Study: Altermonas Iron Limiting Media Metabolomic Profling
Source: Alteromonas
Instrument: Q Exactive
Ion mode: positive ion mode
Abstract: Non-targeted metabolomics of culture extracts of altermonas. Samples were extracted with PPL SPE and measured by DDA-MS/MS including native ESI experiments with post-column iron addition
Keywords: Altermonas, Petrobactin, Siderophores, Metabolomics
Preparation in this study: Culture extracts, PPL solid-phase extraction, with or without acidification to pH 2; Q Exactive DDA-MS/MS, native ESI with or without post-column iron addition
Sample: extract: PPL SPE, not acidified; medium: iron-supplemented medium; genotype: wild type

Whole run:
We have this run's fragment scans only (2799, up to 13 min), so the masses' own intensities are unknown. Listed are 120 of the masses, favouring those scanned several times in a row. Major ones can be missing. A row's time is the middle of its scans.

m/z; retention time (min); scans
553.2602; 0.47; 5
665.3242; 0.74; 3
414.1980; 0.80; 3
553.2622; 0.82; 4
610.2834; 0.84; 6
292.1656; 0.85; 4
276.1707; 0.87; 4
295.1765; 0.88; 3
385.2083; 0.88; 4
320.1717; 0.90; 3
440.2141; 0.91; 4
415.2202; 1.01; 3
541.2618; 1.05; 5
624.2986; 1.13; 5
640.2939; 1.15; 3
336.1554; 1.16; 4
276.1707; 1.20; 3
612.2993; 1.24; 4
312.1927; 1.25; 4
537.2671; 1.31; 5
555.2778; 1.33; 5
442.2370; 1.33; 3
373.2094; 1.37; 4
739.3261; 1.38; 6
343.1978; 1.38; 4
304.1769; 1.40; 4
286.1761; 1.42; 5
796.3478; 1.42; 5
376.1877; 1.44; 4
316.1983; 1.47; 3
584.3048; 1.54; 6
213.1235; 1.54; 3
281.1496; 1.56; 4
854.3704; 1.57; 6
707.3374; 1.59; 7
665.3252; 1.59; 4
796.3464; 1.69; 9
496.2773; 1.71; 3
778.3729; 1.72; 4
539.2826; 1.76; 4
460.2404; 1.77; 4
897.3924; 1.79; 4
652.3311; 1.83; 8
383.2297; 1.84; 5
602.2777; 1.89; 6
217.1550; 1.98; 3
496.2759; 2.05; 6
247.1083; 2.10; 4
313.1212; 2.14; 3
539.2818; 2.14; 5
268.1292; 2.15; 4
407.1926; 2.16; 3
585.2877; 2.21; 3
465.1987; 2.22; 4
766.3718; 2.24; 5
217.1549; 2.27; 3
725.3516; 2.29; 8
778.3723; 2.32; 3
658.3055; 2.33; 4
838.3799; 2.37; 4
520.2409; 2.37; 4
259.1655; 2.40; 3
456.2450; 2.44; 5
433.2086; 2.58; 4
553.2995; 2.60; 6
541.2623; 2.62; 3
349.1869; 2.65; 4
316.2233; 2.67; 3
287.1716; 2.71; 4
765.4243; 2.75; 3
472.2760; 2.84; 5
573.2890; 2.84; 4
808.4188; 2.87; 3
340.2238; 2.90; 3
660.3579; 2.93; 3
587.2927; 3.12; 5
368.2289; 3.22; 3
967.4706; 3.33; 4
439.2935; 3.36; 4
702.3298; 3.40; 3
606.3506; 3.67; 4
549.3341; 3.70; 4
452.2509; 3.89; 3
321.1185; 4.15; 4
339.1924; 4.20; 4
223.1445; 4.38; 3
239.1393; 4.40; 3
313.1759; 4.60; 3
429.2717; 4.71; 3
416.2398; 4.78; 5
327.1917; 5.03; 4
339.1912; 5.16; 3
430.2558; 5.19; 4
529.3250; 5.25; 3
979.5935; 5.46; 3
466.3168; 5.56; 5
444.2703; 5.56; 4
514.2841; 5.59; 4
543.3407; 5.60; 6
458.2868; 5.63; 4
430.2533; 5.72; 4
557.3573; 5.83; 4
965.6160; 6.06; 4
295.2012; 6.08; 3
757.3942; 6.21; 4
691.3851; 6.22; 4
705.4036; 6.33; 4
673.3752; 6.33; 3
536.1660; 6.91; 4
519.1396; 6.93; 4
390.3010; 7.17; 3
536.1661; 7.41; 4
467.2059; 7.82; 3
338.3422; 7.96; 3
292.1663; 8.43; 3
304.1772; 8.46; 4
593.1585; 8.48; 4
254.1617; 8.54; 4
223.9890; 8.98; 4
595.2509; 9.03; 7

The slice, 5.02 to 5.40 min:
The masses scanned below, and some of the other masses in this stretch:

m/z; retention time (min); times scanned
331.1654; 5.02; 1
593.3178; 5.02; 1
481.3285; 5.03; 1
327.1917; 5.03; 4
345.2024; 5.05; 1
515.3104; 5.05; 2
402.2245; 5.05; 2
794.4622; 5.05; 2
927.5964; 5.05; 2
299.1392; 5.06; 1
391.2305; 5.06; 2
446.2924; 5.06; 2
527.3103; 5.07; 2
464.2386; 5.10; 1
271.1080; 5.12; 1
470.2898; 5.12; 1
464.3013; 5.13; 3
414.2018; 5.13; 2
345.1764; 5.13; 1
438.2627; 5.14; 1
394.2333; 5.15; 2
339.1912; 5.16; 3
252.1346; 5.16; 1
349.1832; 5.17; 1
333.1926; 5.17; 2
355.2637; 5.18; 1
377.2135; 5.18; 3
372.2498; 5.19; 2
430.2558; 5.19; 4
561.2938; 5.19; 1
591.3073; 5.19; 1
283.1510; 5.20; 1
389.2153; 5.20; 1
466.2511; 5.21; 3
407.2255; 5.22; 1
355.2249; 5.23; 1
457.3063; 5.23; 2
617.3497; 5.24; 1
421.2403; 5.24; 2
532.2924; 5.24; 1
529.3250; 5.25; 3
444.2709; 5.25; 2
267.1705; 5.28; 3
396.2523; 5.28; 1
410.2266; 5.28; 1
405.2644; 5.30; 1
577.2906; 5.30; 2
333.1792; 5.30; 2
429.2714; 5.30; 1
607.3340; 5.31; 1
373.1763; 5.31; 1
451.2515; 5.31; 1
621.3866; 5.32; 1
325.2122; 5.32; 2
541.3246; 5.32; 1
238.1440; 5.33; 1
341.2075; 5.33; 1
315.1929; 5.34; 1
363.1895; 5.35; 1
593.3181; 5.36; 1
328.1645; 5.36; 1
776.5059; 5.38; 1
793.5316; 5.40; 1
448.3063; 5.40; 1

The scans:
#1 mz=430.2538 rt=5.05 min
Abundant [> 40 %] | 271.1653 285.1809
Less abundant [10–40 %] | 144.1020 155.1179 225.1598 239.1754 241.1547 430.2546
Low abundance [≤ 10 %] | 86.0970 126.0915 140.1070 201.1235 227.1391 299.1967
Likely formula C20H35N3O7 ([M+H]+, ion C20H36N3O7+).
Fragment ions: m/z 430.2546 C20H36N3O7+ (precursor); m/z 299.1967 C15H27N2O4+ (C5H9NO3 lost); m/z 285.1809 C14H25N2O4+ (C6H11NO3 lost); m/z 271.1653 C13H23N2O4+ (C7H13NO3 lost); m/z 241.1547 C12H21N2O3+ (C8H15NO4 lost); m/z 239.1754 C13H23N2O2+ (C7H13NO5 lost); m/z 227.1391 C11H19N2O3+; m/z 225.1598 C12H21N2O2+; m/z 201.1235 C9H17N2O3+; m/z 155.1179 C8H15N2O+; m/z 144.1020 C7H14NO2+; m/z 140.1070 C8H14NO+; m/z 126.0915 C7H12NO+; m/z 86.0970 C5H12N+

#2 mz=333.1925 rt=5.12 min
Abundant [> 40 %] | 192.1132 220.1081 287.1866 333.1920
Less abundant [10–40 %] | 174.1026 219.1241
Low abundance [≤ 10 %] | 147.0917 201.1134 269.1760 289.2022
Likely formula C17H24N4O3 ([M+H]+, ion C17H25N4O3+).
Fragment ions: m/z 333.1920 C17H25N4O3+ (precursor); m/z 289.2022 C16H25N4O+ (CO2 lost); m/z 287.1866 C16H23N4O+ (CH2O2 lost); m/z 269.1760 C16H21N4+ (CH2O2 + H2O lost); m/z 220.1081 C11H14N3O2+ (C6H11NO lost); m/z 219.1241 C11H15N4O+ (C6H10O2 lost); m/z 192.1132 C10H14N3O+ (C7H11NO2 lost); m/z 174.1026 C10H12N3+ (C7H13NO3 lost)

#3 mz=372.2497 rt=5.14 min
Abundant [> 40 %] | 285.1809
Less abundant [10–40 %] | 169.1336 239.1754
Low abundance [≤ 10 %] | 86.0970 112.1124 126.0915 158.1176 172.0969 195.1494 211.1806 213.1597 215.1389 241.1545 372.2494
Ion formula probably C18H34N3O5+. A better scan would help confirm this.
Fragment ions: m/z 372.2494 C18H34N3O5+ (precursor); m/z 285.1809 C14H25N2O4+ (C4H9NO lost); m/z 241.1545 C12H21N2O3+ (C6H13NO2 lost); m/z 239.1754 C13H23N2O2+ (C5H11NO3 lost); m/z 213.1597 C11H21N2O2+ (C7H13NO3 lost); m/z 211.1806 C12H23N2O+ (C6H11NO4 lost); m/z 169.1336 C9H17N2O+; m/z 158.1176 C8H16NO2+; m/z 126.0915 C7H12NO+; m/z 86.0970 C5H12N+

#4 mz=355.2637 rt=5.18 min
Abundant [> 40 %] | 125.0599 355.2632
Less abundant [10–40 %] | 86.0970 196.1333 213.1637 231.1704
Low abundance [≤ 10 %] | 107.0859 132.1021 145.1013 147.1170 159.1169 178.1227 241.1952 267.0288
Small ions: 159.1169 C12H15+, 147.1170 C11H15+, 145.1013 C11H13+, 132.1021 C6H14NO2+, 125.0599 C7H9O2+, 107.0859 C8H11+, 86.0970 C5H12N+. Possible markers: 86.0970 (leucine or isoleucine immonium). Formula: undetermined. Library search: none.

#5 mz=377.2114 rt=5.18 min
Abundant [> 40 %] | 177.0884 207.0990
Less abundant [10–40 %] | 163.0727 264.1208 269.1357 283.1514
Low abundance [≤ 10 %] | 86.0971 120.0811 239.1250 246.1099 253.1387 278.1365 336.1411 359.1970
Small ions: 120.0811 C8H10N+, 86.0971 C5H12N+. Formula: undetermined. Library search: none.

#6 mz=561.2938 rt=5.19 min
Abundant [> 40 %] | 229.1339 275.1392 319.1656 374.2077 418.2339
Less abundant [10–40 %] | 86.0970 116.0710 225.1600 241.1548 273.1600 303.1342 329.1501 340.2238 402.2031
Small ions: 116.0710 C5H10NO2+, 86.0970 C5H12N+. Possible markers: 86.0970 (leucine or isoleucine immonium). Formula: undetermined. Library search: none.

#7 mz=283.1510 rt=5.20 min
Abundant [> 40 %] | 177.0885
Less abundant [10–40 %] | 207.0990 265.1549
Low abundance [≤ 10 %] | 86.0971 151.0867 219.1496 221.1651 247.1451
Formula: undetermined. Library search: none.

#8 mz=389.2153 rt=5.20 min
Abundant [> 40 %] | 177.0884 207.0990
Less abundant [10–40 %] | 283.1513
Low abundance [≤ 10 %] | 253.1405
Likely formula C15H28N6O6 ([M+H]+, ion C15H29N6O6+).
Fragment ions: m/z 283.1513 C11H19N6O3+ (C4H10O3 lost); m/z 207.0990 C8H11N6O+; m/z 177.0884 C7H9N6+
Structure candidates for C15H28N6O6 [M+H]+, most likely first: COCN(COC)c1nc(N(COC)COC)nc(N2COC(C)OC2)n1 (10%); COCN(COC)c1nc(N(COC)COC)nc(N(COC)C(C)=O)n1 (in silico) (3%); other (87%)

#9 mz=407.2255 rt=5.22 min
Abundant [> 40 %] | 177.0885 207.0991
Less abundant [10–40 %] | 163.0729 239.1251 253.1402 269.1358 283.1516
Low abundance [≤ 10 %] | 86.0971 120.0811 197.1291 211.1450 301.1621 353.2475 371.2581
Likely formula C15H30N6O7 ([M+H]+, ion C15H31N6O7+).
Fragment ions: m/z 301.1621 C11H21N6O4+ (C4H10O3 lost); m/z 283.1516 C10H23N2O7+ (C5H8N4 lost); m/z 269.1358 C9H21N2O7+ (C6H10N4 lost); m/z 253.1402 C9H21N2O6+ (C6H10N4O lost); m/z 239.1251 C8H19N2O6+ (C7H12N4O lost); m/z 211.1450 C11H19N2O2+ (C4H12N4O5 lost); m/z 207.0991 C8H11N6O+; m/z 197.1291 C10H17N2O2+; m/z 177.0885 C7H9N6+; m/z 163.0729 C6H7N6+; m/z 120.0811 C8H10N+; m/z 86.0971 C5H12N+
Structure candidates for C15H30N6O7 [M+H]+, most likely first: COCOCN(COC)c1nc(N(CO)COC)nc(N(COC)COC)n1 (49%); other (51%)

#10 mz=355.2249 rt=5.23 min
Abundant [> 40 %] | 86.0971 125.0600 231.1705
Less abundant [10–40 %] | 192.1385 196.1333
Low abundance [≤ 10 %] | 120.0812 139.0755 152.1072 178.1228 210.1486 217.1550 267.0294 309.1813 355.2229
Likely formula C18H30N2O5 ([M+H]+, ion C18H31N2O5+).
Fragment ions: m/z 355.2229 C18H31N2O5+ (precursor); m/z 309.1813 C16H25N2O4+ (C2H6O lost); m/z 231.1705 C11H23N2O3+ (C7H8O2 lost); m/z 217.1550 C10H21N2O3+ (C8H10O2 lost); m/z 210.1486 C12H20NO2+ (C6H11NO3 lost); m/z 196.1333 C11H18NO2+ (C7H13NO3 lost); m/z 192.1385 C12H18NO+ (C6H13NO4 lost); m/z 178.1228 C11H16NO+ (C7H15NO4 lost); m/z 152.1072 C9H14NO+; m/z 139.0755 C8H11O2+; m/z 125.0600 C7H9O2+; m/z 120.0812 C8H10N+; m/z 86.0971 C5H12N+

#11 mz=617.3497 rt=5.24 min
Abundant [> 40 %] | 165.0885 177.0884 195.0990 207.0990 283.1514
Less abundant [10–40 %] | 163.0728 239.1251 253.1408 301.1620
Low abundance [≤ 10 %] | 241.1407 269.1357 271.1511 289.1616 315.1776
Ion formula probably C23H45N12O8+.
Fragment ions: m/z 207.0990 C8H11N6O+; m/z 195.0990 C7H11N6O+; m/z 177.0884 C7H9N6+; m/z 165.0885 C6H9N6+; m/z 163.0728 C6H7N6+
Structure candidates for C23H44N12O8 [M+H]+, most likely first: COCN(COC)c1nc(NCNc2nc(N(COC)COC)nc(N(COC)COC)n2)nc(N(COC)COC)n1 (21%); other (79%)

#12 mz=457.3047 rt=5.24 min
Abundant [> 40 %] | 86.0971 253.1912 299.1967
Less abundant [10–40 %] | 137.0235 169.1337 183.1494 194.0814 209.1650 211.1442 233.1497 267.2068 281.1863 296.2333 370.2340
Small ions: 86.0971 C5H12N+. Possible markers: 86.0971 (leucine or isoleucine immonium). Ranked ion formulas (unconfirmed): C27H41N2O4+ 0.14. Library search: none.

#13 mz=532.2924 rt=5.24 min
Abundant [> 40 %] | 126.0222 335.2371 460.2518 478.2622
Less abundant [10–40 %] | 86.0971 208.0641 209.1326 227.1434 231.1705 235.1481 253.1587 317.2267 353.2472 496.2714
Likely formula C26H45NO8S ([M+H]+, ion C26H46NO8S+). Class: Steroids and steroid derivatives.
Fragment ions: m/z 496.2714 C26H42NO6S+ (2 H2O lost); m/z 478.2622 C26H40NO5S+ (3 H2O lost); m/z 460.2518 C26H38NO4S+; m/z 353.2472 C24H33O2+; m/z 335.2371 C24H31O+; m/z 317.2267 C24H29+; m/z 253.1587 C18H21O+; m/z 235.1481 C18H19+; m/z 227.1434 C16H19O+; m/z 209.1326 C16H17+; m/z 208.0641 C7H14NO4S+; m/z 126.0222 C2H8NO3S+; m/z 86.0971 C5H12N+
Structure candidates for C26H45NO8S [M+H]+, most likely first: CC(CCC(=O)NCCS(=O)(=O)O)C1CCC2(O)C3C(O)CC4CC(O)CC(O)C4(C)C3CCC12C (4%); CC(CCC(=O)NCCS(=O)(=O)O)C1CCC2C3C(O)C(O)C4CC(O)CCC4(C)C3CC(O)C12C (in silico) (3%); CC(CCC(=O)NCCS(=O)(=O)O)C1CCC2C3C(O)CC4CC(O)CC(O)C4(C)C3CC(O)C12C (in silico) (3%); other (90%)

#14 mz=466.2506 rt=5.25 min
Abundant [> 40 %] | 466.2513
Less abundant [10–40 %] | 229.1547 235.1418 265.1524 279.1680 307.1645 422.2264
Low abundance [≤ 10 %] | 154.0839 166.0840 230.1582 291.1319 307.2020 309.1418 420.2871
Ion formula probably C21H37N3NaO7+. A better scan would help confirm this.
Fragment ions: m/z 466.2513 C21H37N3NaO7+ (precursor); m/z 422.2264 C19H33N3NaO6+ (C2H4O lost); m/z 309.1418 C13H22N2NaO5+ (C8H15NO2 lost); m/z 291.1319 C13H20N2NaO4+ (C8H17NO3 lost); m/z 279.1680 C13H24N2NaO3+ (C8H13NO4 lost); m/z 265.1524 C12H22N2NaO3+; m/z 235.1418 C11H20N2NaO2+; m/z 229.1547 C11H21N2O3+; m/z 166.0840 C7H13NNaO2+; m/z 154.0839 C6H13NNaO2+

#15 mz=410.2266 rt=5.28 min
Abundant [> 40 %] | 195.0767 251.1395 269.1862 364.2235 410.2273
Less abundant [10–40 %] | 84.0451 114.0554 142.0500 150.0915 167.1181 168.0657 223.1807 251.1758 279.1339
Small ions: 142.0500 C6H8NO3+, 114.0554 C5H8NO2+, 84.0451 C4H6NO+. Formula: undetermined. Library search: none.

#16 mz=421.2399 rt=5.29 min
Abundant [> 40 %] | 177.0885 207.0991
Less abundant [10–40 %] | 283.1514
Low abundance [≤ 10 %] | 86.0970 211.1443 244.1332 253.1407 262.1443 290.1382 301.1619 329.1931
Likely COCOCN(COC)c1nc(N(COC)COC)nc(N(COC)COC)n1 (C16H32N6O7, [M+H]+).
Fragment ions: m/z 329.1931 C13H25N6O4+ (C3H8O3 lost); m/z 301.1619 C11H21N6O4+ (C5H12O3 lost); m/z 283.1514 C10H23N2O7+ (C6H10N4 lost); m/z 253.1407 C9H21N2O6+ (C7H12N4O lost); m/z 211.1443 C11H19N2O2+; m/z 207.0991 C8H11N6O+; m/z 177.0885 C7H9N6+; m/z 86.0970 C5H12N+
Structure candidates for C16H32N6O7 [M+H]+, most likely first: COCOCN(COC)c1nc(N(COC)COC)nc(N(COC)COC)n1 (75%); other (25%)

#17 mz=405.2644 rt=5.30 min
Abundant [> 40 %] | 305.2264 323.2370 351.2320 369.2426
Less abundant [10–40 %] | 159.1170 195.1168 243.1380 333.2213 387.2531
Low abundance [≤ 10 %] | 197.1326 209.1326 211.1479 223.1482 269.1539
[M+H]+ of 3a-7,12-diketo-cholanic-acid (C24H36O5); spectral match. C1(=O)CC2C(C(=O)CC3CC(O)CCC32C)C2CCC(C(C)CCC(=O)O)C12C.
Fragment ions: m/z 387.2531 C24H35O4+ (H2O lost); m/z 369.2426 C24H33O3+ (2 H2O lost); m/z 351.2320 C24H31O2+ (3 H2O lost); m/z 333.2213 C24H29O+; m/z 323.2370 C23H31O+; m/z 305.2264 C23H29+; m/z 243.1380 C16H19O2+ (C8H18O3 lost); m/z 211.1479 C16H19+ (C8H18O5 lost); m/z 209.1326 C16H17+; m/z 197.1326 C15H17+; m/z 195.1168 C15H15+; m/z 159.1170 C12H15+

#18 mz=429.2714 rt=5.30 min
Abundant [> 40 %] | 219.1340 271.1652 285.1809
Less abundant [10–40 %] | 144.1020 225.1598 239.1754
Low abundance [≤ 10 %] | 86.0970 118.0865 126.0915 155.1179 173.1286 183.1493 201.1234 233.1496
Ranked ion formulas (unconfirmed): C20H37N4O6+ 0.86. Top candidate: [M+H]+ of C20H36N4O6. Assuming C20H37N4O6+: assigned ions: 285.1809 C14H25N2O4+, 271.1652 C13H23N2O4+, 239.1754 C13H23N2O2+, 233.1496 C10H21N2O4+, 225.1598 C12H21N2O2+, 219.1340 C9H19N2O4+, 201.1234 C9H17N2O3+, 183.1493 C10H19N2O+, 173.1286 C8H17N2O2+, 155.1179 C8H15N2O+, 144.1020 C7H14NO2+, 126.0915 C7H12NO+, 118.0865 C5H12NO2+, 86.0970 C5H12N+. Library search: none.

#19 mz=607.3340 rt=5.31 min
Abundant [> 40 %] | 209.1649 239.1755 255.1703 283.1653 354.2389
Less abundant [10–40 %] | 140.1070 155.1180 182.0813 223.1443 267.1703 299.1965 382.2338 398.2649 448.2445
Formula: undetermined. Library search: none.

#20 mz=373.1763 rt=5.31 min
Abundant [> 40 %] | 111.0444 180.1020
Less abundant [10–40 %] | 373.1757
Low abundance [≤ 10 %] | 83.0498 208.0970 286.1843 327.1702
Likely formula C20H24N2O5 ([M+H]+, ion C20H25N2O5+).
Fragment ions: m/z 373.1757 C20H25N2O5+ (precursor); m/z 327.1702 C19H23N2O3+ (CH2O2 lost); m/z 180.1020 C10H14NO2+ (C10H11NO3 lost); m/z 111.0444 C6H7O2+
Structure candidates for C20H24N2O5 [M+H]+, most likely first: O=C(O)C(Cc1ccccc1)NC(=O)C1CCCN1Cc1ccc(CO)o1 (in silico) (22%); other (78%)

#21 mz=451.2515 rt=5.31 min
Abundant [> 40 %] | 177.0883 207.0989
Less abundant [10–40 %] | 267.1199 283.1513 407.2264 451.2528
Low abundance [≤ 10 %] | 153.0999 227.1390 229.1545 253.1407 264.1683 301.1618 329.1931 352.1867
Formula: undetermined. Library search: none.

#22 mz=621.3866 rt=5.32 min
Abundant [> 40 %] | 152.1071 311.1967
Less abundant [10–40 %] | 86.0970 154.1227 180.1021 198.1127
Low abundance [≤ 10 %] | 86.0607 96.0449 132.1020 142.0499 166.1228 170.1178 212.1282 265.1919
Possibly a dimer of the ion at 311.1967. Small ions: 86.0970 C5H12N+, 86.0607 C4H8NO+. Possible markers: 86.0970 (leucine or isoleucine immonium). Formula: undetermined. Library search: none.

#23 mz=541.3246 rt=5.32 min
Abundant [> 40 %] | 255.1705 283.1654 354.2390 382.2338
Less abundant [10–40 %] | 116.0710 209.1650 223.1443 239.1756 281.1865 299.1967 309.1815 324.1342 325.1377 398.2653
Small ions: 116.0710 C5H10NO2+. Formula: undetermined. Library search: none.

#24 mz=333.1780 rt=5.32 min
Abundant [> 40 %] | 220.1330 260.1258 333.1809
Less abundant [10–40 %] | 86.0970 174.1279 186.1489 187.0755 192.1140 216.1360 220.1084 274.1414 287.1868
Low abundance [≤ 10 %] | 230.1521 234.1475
Ion formula probably C16H26N2NaO4+. Another ion of the same compound would help confirm this.
Fragment ions: m/z 333.1809 C16H26N2NaO4+ (precursor); m/z 274.1414 C14H21NNaO3+ (C2H5NO lost); m/z 260.1258 C13H19NNaO3+ (C3H7NO lost); m/z 234.1475 C12H21NNaO2+ (C4H5NO2 lost); m/z 230.1521 C13H21NNaO+ (C3H5NO3 lost); m/z 220.1330 C13H18NO2+ (C3H8NNaO2 lost); m/z 216.1360 C12H19NNaO+ (C4H7NO3 lost); m/z 192.1140 C12H16O2+•; m/z 186.1489 C10H20NO2+ (C6H6NNaO2 lost); m/z 174.1279 C12H16N+ (C4H10NNaO4 lost); m/z 86.0970 C5H12N+

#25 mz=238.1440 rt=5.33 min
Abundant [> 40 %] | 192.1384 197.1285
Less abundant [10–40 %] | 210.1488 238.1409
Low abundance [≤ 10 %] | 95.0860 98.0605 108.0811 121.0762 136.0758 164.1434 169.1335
Ion formula probably C13H20NO3+. This spectrum alone may not be enough to confirm it. Some main peaks are unassigned, so the spectrum may be mixed.

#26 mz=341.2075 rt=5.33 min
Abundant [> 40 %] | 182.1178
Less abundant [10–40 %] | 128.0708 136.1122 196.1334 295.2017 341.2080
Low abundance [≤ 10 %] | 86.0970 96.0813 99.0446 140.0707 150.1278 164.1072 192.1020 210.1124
Likely formula C17H28N2O5 ([M+H]+, ion C17H29N2O5+).
Fragment ions: m/z 341.2080 C17H29N2O5+ (precursor); m/z 295.2017 C16H27N2O3+ (CH2O2 lost); m/z 196.1334 C11H18NO2+ (C6H11NO3 lost); m/z 182.1178 C10H16NO2+ (C7H13NO3 lost); m/z 164.1072 C10H14NO+ (C7H15NO4 lost); m/z 140.0707 C7H10NO2+; m/z 136.1122 C9H14N+; m/z 128.0708 C6H10NO2+; m/z 99.0446 C5H7O2+; m/z 86.0970 C5H12N+

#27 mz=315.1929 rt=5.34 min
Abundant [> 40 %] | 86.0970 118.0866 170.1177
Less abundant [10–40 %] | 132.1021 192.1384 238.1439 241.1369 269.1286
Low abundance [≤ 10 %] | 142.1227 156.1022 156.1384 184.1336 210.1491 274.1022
Likely formula C15H26N2O5 ([M+H]+, ion C15H27N2O5+). A better scan would help confirm this.
Fragment ions: m/z 238.1439 C13H20NO3+ (C2H7NO2 lost); m/z 210.1491 C12H20NO2+ (C3H7NO3 lost); m/z 192.1384 C12H18NO+ (C3H9NO4 lost); m/z 184.1336 C10H18NO2+ (C5H9NO3 lost); m/z 170.1177 C9H16NO2+ (C6H11NO3 lost); m/z 156.1384 C9H18NO+ (C6H9NO4 lost); m/z 156.1022 C8H14NO2+ (C7H13NO3 lost); m/z 142.1227 C8H16NO+ (C7H11NO4 lost); m/z 132.1021 C6H14NO2+ (C9H13NO3 lost); m/z 118.0866 C5H12NO2+ (C10H15NO3 lost); m/z 86.0970 C5H12N+

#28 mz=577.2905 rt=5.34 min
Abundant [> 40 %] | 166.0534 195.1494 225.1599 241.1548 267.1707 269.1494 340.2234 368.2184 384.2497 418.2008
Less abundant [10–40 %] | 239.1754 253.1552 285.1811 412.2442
Formula: undetermined. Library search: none.

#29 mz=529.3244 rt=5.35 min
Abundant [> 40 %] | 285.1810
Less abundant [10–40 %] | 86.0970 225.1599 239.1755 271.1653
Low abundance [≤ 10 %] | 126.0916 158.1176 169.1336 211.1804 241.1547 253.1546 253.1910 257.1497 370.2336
Small ions: 126.0916 C7H12NO+, 86.0970 C5H12N+. Ranked ion formulas (unconfirmed): C25H45N4O8+ 0.08. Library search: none.

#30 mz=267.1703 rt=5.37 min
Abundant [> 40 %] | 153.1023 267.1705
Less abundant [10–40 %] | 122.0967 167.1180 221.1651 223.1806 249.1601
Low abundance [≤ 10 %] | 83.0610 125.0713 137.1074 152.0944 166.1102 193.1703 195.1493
Composition C14H23N2O3+; not identified further.
Fragment ions: m/z 267.1705 C14H23N2O3+ (precursor); m/z 249.1601 C14H21N2O2+ (H2O lost); m/z 223.1806 C13H23N2O+ (CO2 lost); m/z 221.1651 C13H21N2O+ (CH2O2 lost); m/z 195.1493 C11H19N2O+ (C3H4O2 lost); m/z 193.1703 C12H21N2+ (C2H2O3 lost); m/z 167.1180 C9H15N2O+ (C5H8O2 lost); m/z 153.1023 C8H13N2O+ (C6H10O2 lost); m/z 125.0713 C6H9N2O+ (C8H14O2 lost); m/z 122.0967 C8H12N+ (C6H11NO3 lost); m/z 83.0610 C4H7N2+ (C10H16O3 lost)

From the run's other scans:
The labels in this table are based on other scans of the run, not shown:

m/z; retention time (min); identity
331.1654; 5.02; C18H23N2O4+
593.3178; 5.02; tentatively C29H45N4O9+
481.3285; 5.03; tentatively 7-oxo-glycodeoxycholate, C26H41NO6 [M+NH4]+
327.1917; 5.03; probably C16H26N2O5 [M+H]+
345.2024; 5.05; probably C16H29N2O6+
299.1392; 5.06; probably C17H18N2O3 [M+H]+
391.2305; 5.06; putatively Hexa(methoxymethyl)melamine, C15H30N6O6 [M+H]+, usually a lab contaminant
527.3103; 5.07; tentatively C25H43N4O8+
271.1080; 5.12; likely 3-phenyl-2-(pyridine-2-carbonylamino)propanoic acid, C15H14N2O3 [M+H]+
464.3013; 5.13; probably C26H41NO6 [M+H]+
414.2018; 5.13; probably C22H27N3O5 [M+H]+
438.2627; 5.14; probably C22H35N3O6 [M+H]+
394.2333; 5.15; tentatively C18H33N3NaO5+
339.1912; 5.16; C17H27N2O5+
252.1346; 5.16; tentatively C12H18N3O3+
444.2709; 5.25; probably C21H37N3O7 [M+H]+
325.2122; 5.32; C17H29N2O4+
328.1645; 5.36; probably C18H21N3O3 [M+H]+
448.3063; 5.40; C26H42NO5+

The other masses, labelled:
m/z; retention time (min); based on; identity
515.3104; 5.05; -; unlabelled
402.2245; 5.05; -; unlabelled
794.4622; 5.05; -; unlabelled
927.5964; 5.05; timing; probably [2M+H]+ of the molecule that gives 481.3285 (tentatively 7-oxo-glycodeoxycholate)
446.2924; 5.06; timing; probably [M+H-H2O]+ of the molecule that gives 481.3285 (tentatively 7-oxo-glycodeoxycholate)
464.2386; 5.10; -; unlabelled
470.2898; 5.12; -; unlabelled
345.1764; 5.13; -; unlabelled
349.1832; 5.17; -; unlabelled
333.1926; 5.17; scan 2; probably C17H24N4O3 [M+H]+
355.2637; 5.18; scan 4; unlabelled
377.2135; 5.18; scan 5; unlabelled
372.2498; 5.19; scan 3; tentatively C18H34N3O5+
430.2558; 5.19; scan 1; probably C20H35N3O7 [M+H]+
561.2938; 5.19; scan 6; unlabelled
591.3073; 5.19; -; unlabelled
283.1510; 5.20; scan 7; unlabelled
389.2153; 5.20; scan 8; probably C15H28N6O6 [M+H]+
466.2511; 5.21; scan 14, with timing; probably [M+Na]+ of the molecule that gives 444.2709 (C21H37N3O7)
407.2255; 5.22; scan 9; probably C15H30N6O7 [M+H]+
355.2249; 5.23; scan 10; probably C18H30N2O5 [M+H]+
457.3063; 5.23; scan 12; unlabelled
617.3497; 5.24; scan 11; tentatively C23H45N12O8+
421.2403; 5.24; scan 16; likely COCOCN(COC)c1nc(N(COC)COC)nc(N(COC)COC)n1, C16H32N6O7 [M+H]+, usually a lab contaminant
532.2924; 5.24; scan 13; probably C26H45NO8S [M+H]+
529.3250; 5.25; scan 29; unlabelled
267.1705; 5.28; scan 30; C14H23N2O3+
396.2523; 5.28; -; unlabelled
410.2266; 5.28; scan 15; unlabelled
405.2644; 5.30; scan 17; putatively 3a-7,12-diketo-cholanic-acid, C24H36O5 [M+H]+
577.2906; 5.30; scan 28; unlabelled
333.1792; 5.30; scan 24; tentatively C16H26N2NaO4+
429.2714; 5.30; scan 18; unlabelled
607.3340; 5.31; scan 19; unlabelled
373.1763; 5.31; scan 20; probably C20H24N2O5 [M+H]+
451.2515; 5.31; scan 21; unlabelled
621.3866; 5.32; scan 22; unlabelled
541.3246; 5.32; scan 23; unlabelled
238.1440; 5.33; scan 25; tentatively C13H20NO3+ (the spectrum may be mixed)
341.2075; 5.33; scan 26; probably C17H28N2O5 [M+H]+
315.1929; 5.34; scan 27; probably C15H26N2O5 [M+H]+
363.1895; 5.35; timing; probably [M+Na]+ of the molecule that gives 341.2075 (C17H28N2O5)
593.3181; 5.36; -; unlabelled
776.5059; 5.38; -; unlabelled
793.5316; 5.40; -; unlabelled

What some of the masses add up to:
- At 5.03 min, 3 masses probably come from one molecule, tentatively 7-oxo-glycodeoxycholate (C26H41NO6): 481.3285 [M+NH4]+, 446.2924 [M+H-H2O]+ and 927.5964 [2M+H]+.
- At 5.25 min, 2 masses probably come from one molecule, C21H37N3O7: 444.2709 [M+H]+ and 466.2511 [M+Na]+.
- At 5.33 min, 2 masses probably come from one molecule, C17H28N2O5: 341.2075 [M+H]+ and 363.1895 [M+Na]+.